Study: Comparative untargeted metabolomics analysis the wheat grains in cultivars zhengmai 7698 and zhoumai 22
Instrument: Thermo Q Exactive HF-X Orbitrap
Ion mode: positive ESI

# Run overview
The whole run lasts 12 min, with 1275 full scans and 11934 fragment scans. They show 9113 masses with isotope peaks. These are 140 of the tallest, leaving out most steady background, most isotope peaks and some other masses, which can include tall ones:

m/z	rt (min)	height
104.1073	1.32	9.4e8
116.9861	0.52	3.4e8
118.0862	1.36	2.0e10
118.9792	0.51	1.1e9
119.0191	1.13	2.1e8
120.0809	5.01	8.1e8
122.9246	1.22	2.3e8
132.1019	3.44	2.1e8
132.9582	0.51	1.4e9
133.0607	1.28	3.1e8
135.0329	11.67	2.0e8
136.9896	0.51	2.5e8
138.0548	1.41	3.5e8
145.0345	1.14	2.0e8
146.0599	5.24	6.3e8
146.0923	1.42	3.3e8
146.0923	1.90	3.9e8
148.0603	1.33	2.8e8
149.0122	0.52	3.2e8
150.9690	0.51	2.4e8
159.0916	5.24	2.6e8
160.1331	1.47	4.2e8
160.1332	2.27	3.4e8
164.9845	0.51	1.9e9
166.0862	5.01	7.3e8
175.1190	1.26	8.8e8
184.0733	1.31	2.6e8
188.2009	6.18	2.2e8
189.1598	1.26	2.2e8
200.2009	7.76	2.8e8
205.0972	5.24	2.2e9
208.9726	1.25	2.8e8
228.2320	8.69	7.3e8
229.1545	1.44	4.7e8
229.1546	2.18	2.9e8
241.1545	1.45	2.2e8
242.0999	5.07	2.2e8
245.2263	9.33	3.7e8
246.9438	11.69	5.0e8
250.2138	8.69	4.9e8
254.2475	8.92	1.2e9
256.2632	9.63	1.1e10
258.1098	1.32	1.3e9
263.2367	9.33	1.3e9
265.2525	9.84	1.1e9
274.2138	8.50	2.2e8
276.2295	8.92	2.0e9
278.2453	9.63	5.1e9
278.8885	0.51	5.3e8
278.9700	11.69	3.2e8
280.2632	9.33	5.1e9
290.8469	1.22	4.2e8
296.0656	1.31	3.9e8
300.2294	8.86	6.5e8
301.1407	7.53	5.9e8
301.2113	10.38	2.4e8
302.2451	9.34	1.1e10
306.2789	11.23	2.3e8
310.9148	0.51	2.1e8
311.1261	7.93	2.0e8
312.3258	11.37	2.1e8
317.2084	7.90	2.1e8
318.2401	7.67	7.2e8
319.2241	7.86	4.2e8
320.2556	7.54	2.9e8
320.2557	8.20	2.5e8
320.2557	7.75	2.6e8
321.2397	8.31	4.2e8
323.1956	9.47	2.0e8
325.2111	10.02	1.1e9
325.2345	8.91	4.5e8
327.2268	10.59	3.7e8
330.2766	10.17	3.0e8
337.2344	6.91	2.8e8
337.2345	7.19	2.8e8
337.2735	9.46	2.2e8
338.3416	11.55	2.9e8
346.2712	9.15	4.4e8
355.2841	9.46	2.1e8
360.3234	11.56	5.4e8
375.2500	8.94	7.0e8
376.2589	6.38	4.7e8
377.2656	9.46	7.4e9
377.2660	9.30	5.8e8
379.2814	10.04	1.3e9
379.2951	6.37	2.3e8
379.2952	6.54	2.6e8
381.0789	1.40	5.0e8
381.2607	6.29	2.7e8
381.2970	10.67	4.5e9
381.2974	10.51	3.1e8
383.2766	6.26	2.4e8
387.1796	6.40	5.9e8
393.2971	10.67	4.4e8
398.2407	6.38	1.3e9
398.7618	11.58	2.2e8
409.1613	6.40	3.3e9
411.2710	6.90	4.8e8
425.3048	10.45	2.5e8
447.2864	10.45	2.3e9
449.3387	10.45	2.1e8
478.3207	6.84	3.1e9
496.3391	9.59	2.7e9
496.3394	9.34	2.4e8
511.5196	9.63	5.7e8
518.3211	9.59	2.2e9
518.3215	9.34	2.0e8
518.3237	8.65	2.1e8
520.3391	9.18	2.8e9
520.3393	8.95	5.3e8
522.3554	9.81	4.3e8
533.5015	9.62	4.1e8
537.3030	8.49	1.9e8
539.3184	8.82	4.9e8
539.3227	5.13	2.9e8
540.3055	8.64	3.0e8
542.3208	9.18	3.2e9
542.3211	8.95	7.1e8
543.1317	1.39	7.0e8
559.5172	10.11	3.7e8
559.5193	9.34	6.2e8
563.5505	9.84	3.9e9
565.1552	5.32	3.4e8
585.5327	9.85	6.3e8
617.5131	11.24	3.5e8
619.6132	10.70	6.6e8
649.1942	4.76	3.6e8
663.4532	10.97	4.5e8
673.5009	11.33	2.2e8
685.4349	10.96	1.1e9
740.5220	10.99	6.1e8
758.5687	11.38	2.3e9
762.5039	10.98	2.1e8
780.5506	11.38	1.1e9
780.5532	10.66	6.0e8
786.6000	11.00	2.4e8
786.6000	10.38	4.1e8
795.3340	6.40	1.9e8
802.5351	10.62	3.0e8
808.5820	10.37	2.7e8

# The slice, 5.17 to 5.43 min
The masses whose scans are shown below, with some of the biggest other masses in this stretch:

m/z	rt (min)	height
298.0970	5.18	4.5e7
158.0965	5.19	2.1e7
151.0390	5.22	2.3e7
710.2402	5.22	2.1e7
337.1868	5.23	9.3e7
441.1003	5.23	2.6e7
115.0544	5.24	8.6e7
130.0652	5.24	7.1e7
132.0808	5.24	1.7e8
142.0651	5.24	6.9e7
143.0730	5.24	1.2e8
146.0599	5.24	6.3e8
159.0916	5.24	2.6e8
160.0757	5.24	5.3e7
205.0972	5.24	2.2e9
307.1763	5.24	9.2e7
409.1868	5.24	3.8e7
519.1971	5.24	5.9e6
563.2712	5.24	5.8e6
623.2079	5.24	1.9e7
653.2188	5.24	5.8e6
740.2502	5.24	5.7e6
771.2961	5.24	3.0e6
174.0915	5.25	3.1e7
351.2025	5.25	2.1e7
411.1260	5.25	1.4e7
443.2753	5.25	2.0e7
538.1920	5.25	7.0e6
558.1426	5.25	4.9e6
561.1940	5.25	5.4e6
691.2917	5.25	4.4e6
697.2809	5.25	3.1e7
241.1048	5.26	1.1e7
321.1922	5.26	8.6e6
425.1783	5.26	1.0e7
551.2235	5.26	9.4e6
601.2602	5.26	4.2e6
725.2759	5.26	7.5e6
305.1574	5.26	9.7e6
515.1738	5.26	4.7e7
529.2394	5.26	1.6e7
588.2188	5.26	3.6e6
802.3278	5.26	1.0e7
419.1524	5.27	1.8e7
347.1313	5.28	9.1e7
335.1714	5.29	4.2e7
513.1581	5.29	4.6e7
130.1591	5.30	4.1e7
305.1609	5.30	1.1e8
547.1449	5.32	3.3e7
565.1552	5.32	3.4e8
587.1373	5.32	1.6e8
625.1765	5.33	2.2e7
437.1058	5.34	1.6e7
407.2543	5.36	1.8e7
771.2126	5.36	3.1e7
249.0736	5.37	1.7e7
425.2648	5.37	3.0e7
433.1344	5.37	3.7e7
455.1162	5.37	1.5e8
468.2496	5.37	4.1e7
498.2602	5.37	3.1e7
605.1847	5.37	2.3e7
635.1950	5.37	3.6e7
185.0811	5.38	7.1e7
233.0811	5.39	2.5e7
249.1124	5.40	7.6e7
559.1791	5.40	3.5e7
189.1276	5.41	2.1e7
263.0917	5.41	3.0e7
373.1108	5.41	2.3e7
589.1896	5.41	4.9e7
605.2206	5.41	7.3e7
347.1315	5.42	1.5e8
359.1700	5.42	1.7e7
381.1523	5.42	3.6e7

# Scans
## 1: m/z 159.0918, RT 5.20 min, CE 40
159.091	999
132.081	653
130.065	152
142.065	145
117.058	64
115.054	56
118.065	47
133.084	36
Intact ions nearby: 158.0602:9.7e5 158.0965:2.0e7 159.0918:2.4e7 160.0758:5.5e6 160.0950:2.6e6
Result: The ion is C10H11N2+. (p = 1.00).
Annotated peaks:
- 159.091 precursor
- 142.065 C10H8N+ loss of NH3
- 132.081 C9H10N+ loss of HCN
- 130.065 C9H8N+ loss of CH3N
- 118.065 C8H8N+ loss of C2H3N
- 115.054 C9H7+ loss of CH4N2

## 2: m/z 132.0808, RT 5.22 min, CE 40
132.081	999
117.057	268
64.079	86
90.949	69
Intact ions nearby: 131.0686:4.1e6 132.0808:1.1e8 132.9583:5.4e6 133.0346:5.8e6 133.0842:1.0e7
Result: Elutes with scan 1, whose fragments include this mass, so it may be a piece broken off in the ion source. From this scan alone: The ion is C9H10N+. (p = 1.00).
Annotated peaks:
- 132.081 precursor
- 117.057 C8H7N+•

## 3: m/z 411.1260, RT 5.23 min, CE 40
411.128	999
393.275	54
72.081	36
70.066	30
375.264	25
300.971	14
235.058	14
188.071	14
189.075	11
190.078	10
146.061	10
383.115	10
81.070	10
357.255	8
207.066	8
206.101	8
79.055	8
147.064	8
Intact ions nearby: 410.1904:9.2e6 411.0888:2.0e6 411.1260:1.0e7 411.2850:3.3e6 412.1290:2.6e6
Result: Small ions: 81.070 C6H9+, 79.055 C6H7+, 72.081 C4H10N+, 70.066 C4H8N+.

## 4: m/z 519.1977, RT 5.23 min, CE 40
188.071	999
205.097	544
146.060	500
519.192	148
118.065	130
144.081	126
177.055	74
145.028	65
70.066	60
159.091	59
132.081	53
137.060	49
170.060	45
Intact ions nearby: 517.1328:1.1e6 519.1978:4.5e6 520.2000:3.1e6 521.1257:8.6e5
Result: Small ions: 144.081 C10H10N+, 132.081 C9H10N+, 118.065 C8H8N+, 70.066 C4H8N+.

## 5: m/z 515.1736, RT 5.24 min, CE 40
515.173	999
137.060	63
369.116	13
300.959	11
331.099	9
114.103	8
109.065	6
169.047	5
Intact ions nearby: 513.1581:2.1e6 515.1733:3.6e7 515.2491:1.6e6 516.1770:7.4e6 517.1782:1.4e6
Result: Ion C21H32NaO13+, likely [M+Na]+ of C21H32O13; structure open. (p = 0.98). Class: Organooxygen compounds.
Annotated peaks:
- 515.173 precursor
- 369.116 C15H22NaO9+
- 169.047 C6H10NaO4+
- 137.060 C8H9O2+
- 109.065 C7H9O+
Candidates for C21H32O13 [M+Na]+, with the chance of each:
- COc1cc(OC2OC(CO)C(O)C(O)C2OC2OC(C)C(O)C(O)C2O)cc(OC)c1OC: 0.07
- COc1cc(OC2OC(COC3OC(C)C(O)C(O)C3O)C(O)C(O)C2O)cc(OC)c1OC: 0.06
- other: 0.87

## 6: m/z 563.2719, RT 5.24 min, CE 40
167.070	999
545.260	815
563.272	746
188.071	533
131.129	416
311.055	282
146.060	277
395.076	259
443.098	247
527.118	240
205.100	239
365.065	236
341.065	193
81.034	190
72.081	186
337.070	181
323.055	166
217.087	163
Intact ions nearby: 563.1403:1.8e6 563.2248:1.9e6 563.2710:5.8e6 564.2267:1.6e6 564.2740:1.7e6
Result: Small ions: 131.129 C5H15N4+, 81.034 C5H5O+, 72.081 C4H10N+.

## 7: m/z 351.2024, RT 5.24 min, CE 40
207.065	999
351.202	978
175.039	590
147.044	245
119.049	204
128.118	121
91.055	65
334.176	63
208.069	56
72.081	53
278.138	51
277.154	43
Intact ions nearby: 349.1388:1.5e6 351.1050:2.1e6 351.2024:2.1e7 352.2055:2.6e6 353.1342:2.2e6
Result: Ion C17H27N4O4+, likely [M+H]+ of C17H26N4O4; structure open. (p = 0.83). Class: Cinnamic acids and derivatives.
Annotated peaks:
- 351.202 precursor
- 207.065 C11H11O4+
- 175.039 C10H7O3+
- 147.044 C9H7O2+
- 128.118 C6H14N3+
- 119.049 C8H7O+
- 91.055 C7H7+
- 72.081 C4H10N+
Candidates for C17H26N4O4 [M+H]+, with the chance of each:
- CNC(=N)NCCCCNC(=O)C=Cc1cc(OC)c(O)c(OC)c1 (in silico): 0.11
- other: 0.89

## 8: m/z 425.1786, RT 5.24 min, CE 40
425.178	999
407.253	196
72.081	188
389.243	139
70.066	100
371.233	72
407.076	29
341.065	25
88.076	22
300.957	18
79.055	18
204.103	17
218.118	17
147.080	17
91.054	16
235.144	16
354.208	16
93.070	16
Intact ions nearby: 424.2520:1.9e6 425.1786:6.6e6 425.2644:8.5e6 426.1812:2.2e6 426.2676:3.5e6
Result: Small ions: 93.070 C7H9+, 91.054 C7H7+, 88.076 C4H10NO+, 79.055 C6H7+, 72.081 C4H10N+, 70.066 C4H8N+. The spectrum may be mixed.

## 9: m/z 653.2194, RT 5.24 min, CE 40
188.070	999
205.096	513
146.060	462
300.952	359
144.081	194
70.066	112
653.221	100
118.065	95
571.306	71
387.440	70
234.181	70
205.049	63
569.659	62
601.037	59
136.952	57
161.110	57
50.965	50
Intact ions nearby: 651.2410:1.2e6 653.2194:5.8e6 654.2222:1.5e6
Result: Small ions: 144.081 C10H10N+, 118.065 C8H8N+, 70.066 C4H8N+.

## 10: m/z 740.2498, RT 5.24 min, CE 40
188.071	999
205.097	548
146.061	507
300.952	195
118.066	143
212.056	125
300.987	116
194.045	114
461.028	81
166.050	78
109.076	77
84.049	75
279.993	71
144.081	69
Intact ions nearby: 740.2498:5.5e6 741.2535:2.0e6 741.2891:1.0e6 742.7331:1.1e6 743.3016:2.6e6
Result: Small ions: 144.081 C10H10N+, 118.066 C8H8N+, 109.076 C6H9N2+.

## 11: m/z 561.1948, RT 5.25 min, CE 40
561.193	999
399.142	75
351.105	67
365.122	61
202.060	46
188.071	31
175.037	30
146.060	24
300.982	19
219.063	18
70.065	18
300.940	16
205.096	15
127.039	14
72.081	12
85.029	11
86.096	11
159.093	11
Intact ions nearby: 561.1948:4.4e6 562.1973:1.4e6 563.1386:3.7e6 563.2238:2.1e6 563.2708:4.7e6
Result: Mass differences fit C6H10O5 to 399.142. Small ions: 86.096 C5H12N+, 85.029 C4H5O2+, 72.081 C4H10N+, 70.065 C4H8N+.

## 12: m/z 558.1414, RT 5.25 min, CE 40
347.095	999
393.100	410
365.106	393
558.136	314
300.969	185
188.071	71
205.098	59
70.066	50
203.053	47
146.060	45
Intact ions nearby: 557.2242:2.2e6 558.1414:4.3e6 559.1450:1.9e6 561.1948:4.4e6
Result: Ion C21H29NNaO15+, likely [M+Na]+ of C21H29NO15; structure open. (p = 0.93).
Annotated peaks:
- 393.100 C13H22NaO12+
- 365.106 C12H22NaO11+
- 347.095 C12H20NaO10+
- 203.053 C6H12NaO6+
- 188.071 C11H10NO2+
- 146.060 C9H8NO+
- 70.066 C4H8N+
Candidates for C21H29NO15 [M+Na]+, with the chance of each:
- COc1ccc2c(c1)OC(OC1OC(COC3OC(CO)C(O)C(O)C3O)C(O)C(O)C1O)C(=O)N2O (in silico): 0.07
- COc1ccc2c(c1)OC(OC1OC(CO)C(OC3OC(CO)C(O)C(O)C3O)C(O)C1O)C(=O)N2O (in silico): 0.05
- other: 0.88

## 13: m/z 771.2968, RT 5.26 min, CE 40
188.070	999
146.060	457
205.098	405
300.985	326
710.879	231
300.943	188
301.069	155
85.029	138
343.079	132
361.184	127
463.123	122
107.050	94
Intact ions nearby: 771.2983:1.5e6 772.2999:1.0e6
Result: Small ions: 107.050 C7H7O+, 85.029 C4H5O2+.

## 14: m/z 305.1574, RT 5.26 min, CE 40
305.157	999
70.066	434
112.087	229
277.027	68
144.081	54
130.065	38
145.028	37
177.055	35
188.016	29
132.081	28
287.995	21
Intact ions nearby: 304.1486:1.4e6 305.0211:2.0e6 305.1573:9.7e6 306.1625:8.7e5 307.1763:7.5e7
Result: Ranked ion formulas (unconfirmed): C10H21N6O5+, score 0.30. Small ions: 132.081 C9H10N+, 112.087 C5H10N3+, 70.066 C4H8N+.

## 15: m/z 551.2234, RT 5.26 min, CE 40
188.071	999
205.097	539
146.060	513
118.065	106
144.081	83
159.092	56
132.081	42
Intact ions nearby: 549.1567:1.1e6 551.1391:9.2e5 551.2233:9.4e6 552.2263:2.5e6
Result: Small ions: 159.092 C10H11N2+, 144.081 C10H10N+, 118.065 C8H8N+.

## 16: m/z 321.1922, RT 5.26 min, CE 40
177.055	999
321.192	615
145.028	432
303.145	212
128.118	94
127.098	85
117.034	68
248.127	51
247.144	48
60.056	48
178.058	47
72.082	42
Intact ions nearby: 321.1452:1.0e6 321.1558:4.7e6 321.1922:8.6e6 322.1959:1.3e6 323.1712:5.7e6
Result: Ion C16H25N4O3+, likely [M+H]+ of C16H24N4O3; structure open. (p = 0.95). Class: Cinnamic acids and derivatives.
Annotated peaks:
- 321.192 precursor
- 247.144 C14H19N2O2+ loss of C2H6N2O
- 177.055 C10H9O3+
- 145.028 C9H5O2+
- 128.118 C6H14N3+
- 127.098 C5H11N4+
- 117.034 C8H5O+
- 72.082 C4H10N+
Candidates for C16H24N4O3 [M+H]+, with the chance of each:
- CN=C(N)NCCCCNC(=O)C=Cc1ccc(O)c(OC)c1 (in silico): 0.20
- other: 0.80

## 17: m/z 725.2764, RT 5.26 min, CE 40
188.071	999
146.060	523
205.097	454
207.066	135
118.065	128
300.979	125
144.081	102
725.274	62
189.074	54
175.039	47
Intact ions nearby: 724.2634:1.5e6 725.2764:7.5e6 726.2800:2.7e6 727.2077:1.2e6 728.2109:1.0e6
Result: Ranked ion formulas (unconfirmed): C33H45N2O16+, score 0.39. Small ions: 144.081 C10H10N+, 118.065 C8H8N+.

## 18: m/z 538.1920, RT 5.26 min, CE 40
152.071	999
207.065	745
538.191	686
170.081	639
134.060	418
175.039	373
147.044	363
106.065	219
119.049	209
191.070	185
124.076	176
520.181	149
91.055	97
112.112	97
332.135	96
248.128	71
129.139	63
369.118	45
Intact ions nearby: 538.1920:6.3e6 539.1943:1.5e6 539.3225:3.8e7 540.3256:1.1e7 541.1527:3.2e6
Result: The ion is C25H32NO12+. (p = 0.99).
Annotated peaks:
- 538.191 precursor
- 520.181 C25H30NO11+ loss of H2O
- 369.118 C17H21O9+
- 332.135 C14H22NO8+
- 248.128 C14H18NO3+
- 207.065 C11H11O4+
- 191.070 C11H11O3+
- 175.039 C10H7O3+
- 170.081 C8H12NO3+
- 152.071 C8H10NO2+
- 147.044 C9H7O2+
- 134.060 C8H8NO+
- 124.076 C7H10NO+
- 119.049 C8H7O+
- 112.112 C7H14N+
- 106.065 C7H8N+
- 91.055 C7H7+

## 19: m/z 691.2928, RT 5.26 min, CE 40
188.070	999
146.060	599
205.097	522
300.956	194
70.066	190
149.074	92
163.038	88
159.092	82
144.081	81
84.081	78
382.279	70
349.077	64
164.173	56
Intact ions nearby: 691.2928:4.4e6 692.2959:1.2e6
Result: Small ions: 159.092 C10H11N2+, 144.081 C10H10N+, 84.081 C5H10N+, 70.066 C4H8N+.

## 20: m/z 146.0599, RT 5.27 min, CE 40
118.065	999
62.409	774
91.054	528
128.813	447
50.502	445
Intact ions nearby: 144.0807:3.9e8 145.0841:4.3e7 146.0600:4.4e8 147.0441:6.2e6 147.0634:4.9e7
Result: The ion is C9H8NO+. This scan alone may not settle the call.

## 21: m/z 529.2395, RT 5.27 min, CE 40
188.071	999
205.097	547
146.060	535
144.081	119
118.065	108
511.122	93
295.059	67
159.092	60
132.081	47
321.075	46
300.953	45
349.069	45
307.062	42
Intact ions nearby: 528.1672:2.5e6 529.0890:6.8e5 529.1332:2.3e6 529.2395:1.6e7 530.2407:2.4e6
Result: Small ions: 159.092 C10H11N2+, 144.081 C10H10N+, 118.065 C8H8N+.

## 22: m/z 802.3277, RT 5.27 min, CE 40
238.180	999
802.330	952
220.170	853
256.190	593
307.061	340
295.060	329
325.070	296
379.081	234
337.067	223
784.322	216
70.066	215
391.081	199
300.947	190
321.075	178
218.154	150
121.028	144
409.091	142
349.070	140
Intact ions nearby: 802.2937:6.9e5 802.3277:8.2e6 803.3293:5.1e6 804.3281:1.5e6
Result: Small ions: 70.066 C4H8N+.

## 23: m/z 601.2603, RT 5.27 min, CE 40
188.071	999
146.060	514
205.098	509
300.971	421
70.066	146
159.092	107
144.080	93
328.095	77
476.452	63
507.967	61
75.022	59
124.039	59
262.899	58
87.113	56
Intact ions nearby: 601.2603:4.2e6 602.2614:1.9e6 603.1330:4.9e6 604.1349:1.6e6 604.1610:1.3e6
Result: Ranked ion formulas (unconfirmed): C27H41N2O13+, score 0.12. Small ions: 159.092 C10H11N2+, 124.039 C6H6NO2+, 70.066 C4H8N+.

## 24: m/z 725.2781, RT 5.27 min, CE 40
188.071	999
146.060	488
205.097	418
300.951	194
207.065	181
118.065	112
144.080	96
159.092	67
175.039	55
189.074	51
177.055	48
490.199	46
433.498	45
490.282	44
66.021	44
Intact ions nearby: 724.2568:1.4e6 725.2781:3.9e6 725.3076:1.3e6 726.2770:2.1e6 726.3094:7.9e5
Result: Small ions: 159.092 C10H11N2+, 118.065 C8H8N+.

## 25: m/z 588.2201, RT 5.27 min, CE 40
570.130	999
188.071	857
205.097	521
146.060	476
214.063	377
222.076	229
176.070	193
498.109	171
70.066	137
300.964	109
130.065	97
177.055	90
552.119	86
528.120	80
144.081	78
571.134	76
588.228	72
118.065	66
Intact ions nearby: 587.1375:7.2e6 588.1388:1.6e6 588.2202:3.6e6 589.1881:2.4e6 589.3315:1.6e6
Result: Small ions: 144.081 C10H10N+, 130.065 C9H8N+, 118.065 C8H8N+, 70.066 C4H8N+.

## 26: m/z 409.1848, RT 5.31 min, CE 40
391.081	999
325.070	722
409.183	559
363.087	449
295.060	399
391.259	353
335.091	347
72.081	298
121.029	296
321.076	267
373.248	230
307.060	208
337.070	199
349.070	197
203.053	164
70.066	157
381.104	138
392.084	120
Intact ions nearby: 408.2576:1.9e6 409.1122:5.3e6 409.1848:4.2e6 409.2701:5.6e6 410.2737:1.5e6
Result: Small ions: 72.081 C4H10N+, 70.066 C4H8N+. The spectrum may be mixed.

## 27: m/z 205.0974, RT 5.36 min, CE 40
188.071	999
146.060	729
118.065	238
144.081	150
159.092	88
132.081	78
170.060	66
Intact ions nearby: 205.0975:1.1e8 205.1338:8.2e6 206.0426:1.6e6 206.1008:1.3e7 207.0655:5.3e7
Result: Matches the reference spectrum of Tryptophan. Formula C11H12N2O2, ion [M+H]+, structure NC(Cc1c[nH]c2ccccc12)C(=O)O. Ambiguous: O=C(O)CNCc1c[nH]c2ccccc12 fits too. Belongs to Organoheterocyclic compounds / Indoles and derivatives.
Annotated peaks:
- 188.071 C11H10NO2+ loss of NH3
- 170.060 C11H8NO+ loss of H2O + NH3
- 159.092 C10H11N2+ loss of CH2O2
- 146.060 C9H8NO+ loss of C2H5NO
- 144.081 C10H10N+ loss of CH3NO2
- 132.081 C9H10N+ loss of C2H3NO2
- 118.065 C8H8N+ loss of C3H5NO2

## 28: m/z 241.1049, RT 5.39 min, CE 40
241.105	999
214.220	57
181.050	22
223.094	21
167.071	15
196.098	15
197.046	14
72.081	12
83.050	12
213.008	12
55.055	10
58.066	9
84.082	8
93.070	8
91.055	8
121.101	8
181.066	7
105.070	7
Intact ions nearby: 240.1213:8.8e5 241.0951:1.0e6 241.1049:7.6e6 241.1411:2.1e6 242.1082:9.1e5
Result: Mass differences fit H2O to 223.094. Small ions: 167.071 C9H11O3+, 105.070 C8H9+, 91.055 C7H7+, 84.082 C5H10N+, 83.050 C5H7O+, 72.081 C4H10N+.

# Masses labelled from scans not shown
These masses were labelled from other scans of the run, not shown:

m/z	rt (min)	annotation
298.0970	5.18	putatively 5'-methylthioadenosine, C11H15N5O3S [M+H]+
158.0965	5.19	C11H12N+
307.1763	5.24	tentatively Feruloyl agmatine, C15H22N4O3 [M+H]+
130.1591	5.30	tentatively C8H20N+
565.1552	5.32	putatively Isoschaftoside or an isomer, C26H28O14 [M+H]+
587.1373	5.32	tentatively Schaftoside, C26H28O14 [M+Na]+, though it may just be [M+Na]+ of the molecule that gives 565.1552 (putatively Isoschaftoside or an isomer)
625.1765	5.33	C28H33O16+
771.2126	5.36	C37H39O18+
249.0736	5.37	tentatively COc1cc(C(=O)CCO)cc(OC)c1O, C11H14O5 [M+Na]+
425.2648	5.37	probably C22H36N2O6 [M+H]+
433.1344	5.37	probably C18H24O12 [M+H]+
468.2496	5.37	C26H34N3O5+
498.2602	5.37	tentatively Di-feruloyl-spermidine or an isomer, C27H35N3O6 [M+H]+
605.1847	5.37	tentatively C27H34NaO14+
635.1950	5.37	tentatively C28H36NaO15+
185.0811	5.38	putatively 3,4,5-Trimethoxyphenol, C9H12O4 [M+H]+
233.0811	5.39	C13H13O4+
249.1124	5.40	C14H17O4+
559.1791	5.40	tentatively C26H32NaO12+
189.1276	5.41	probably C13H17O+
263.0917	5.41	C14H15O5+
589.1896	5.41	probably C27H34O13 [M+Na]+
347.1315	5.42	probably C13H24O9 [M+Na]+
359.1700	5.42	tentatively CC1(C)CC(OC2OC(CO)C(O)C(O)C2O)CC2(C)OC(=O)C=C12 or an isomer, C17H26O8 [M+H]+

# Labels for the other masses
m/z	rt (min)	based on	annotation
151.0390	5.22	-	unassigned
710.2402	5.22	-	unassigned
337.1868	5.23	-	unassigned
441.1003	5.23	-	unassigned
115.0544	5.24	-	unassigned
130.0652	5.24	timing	probably an in-source fragment of the molecule that gives 159.0916 (C10H11N2+)
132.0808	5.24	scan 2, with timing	C9H10N+, probably an in-source fragment of the molecule that gives 159.0916 (C10H11N2+)
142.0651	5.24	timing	probably an in-source fragment of the molecule that gives 159.0916 (C10H11N2+)
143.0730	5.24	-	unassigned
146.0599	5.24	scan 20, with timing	C9H8NO+, probably an in-source fragment of the molecule that gives 205.0972 (putatively Tryptophan or an isomer)
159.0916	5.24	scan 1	C10H11N2+
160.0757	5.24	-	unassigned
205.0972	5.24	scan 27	putatively Tryptophan or an isomer, C11H12N2O2 [M+H]+
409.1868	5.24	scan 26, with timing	probably [2M+H]+ of the molecule that gives 205.0972 (putatively Tryptophan or an isomer)
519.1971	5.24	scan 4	unassigned
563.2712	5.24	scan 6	unassigned
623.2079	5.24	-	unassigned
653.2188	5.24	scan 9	unassigned
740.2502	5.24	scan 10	unassigned
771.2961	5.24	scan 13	unassigned
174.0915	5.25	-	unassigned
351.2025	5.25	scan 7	probably C17H26N4O4 [M+H]+
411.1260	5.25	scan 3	unassigned
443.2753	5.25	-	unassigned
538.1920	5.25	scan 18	C25H32NO12+
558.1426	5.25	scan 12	probably C21H29NO15 [M+Na]+
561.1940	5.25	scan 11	unassigned
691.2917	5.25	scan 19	unassigned
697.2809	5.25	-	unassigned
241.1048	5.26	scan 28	unassigned
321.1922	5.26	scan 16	probably C16H24N4O3 [M+H]+
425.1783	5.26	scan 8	unassigned
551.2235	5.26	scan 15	unassigned
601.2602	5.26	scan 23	unassigned
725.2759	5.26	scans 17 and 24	unassigned
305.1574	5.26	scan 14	unassigned
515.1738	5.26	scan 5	probably C21H32O13 [M+Na]+
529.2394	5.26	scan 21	unassigned
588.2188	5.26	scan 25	unassigned
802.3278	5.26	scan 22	unassigned
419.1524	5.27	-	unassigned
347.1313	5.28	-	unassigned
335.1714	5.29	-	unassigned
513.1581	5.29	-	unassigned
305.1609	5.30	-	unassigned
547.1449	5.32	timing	probably [M+H-H2O]+ of the molecule that gives 565.1552 (putatively Isoschaftoside or an isomer)
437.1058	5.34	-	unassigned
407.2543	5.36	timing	probably [M+H-H2O]+ of the molecule that gives 425.2648 (C22H36N2O6)
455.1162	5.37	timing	probably [M+Na]+ of the molecule that gives 433.1344 (C18H24O12)
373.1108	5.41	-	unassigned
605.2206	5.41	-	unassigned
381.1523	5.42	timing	probably [M+Na]+ of the molecule that gives 359.1700 (C17H26O8)

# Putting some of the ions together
- At 5.24 min, 3 masses probably come from one molecule, putatively Tryptophan or an isomer (C11H12N2O2): 205.0972 [M+H]+, 409.1868 [2M+H]+ and 146.0599 fragment.
- At 5.32 min, 2 masses probably come from one molecule, putatively Isoschaftoside or an isomer (C26H28O14): 565.1552 [M+H]+ and 547.1449 [M+H-H2O]+.
- At 5.37 min, 2 masses probably come from one molecule, C18H24O12: 433.1344 [M+H]+ and 455.1162 [M+Na]+.
- At 5.37 min, 2 masses probably come from one molecule, C22H36N2O6: 425.2648 [M+H]+ and 407.2543 [M+H-H2O]+.
- At 5.42 min, 2 masses probably come from one molecule, tentatively CC1(C)CC(OC2OC(CO)C(O)C(O)C2O)CC2(C)OC(=O)C=C12 or an isomer (C17H26O8): 359.1700 [M+H]+ and 381.1523 [M+Na]+.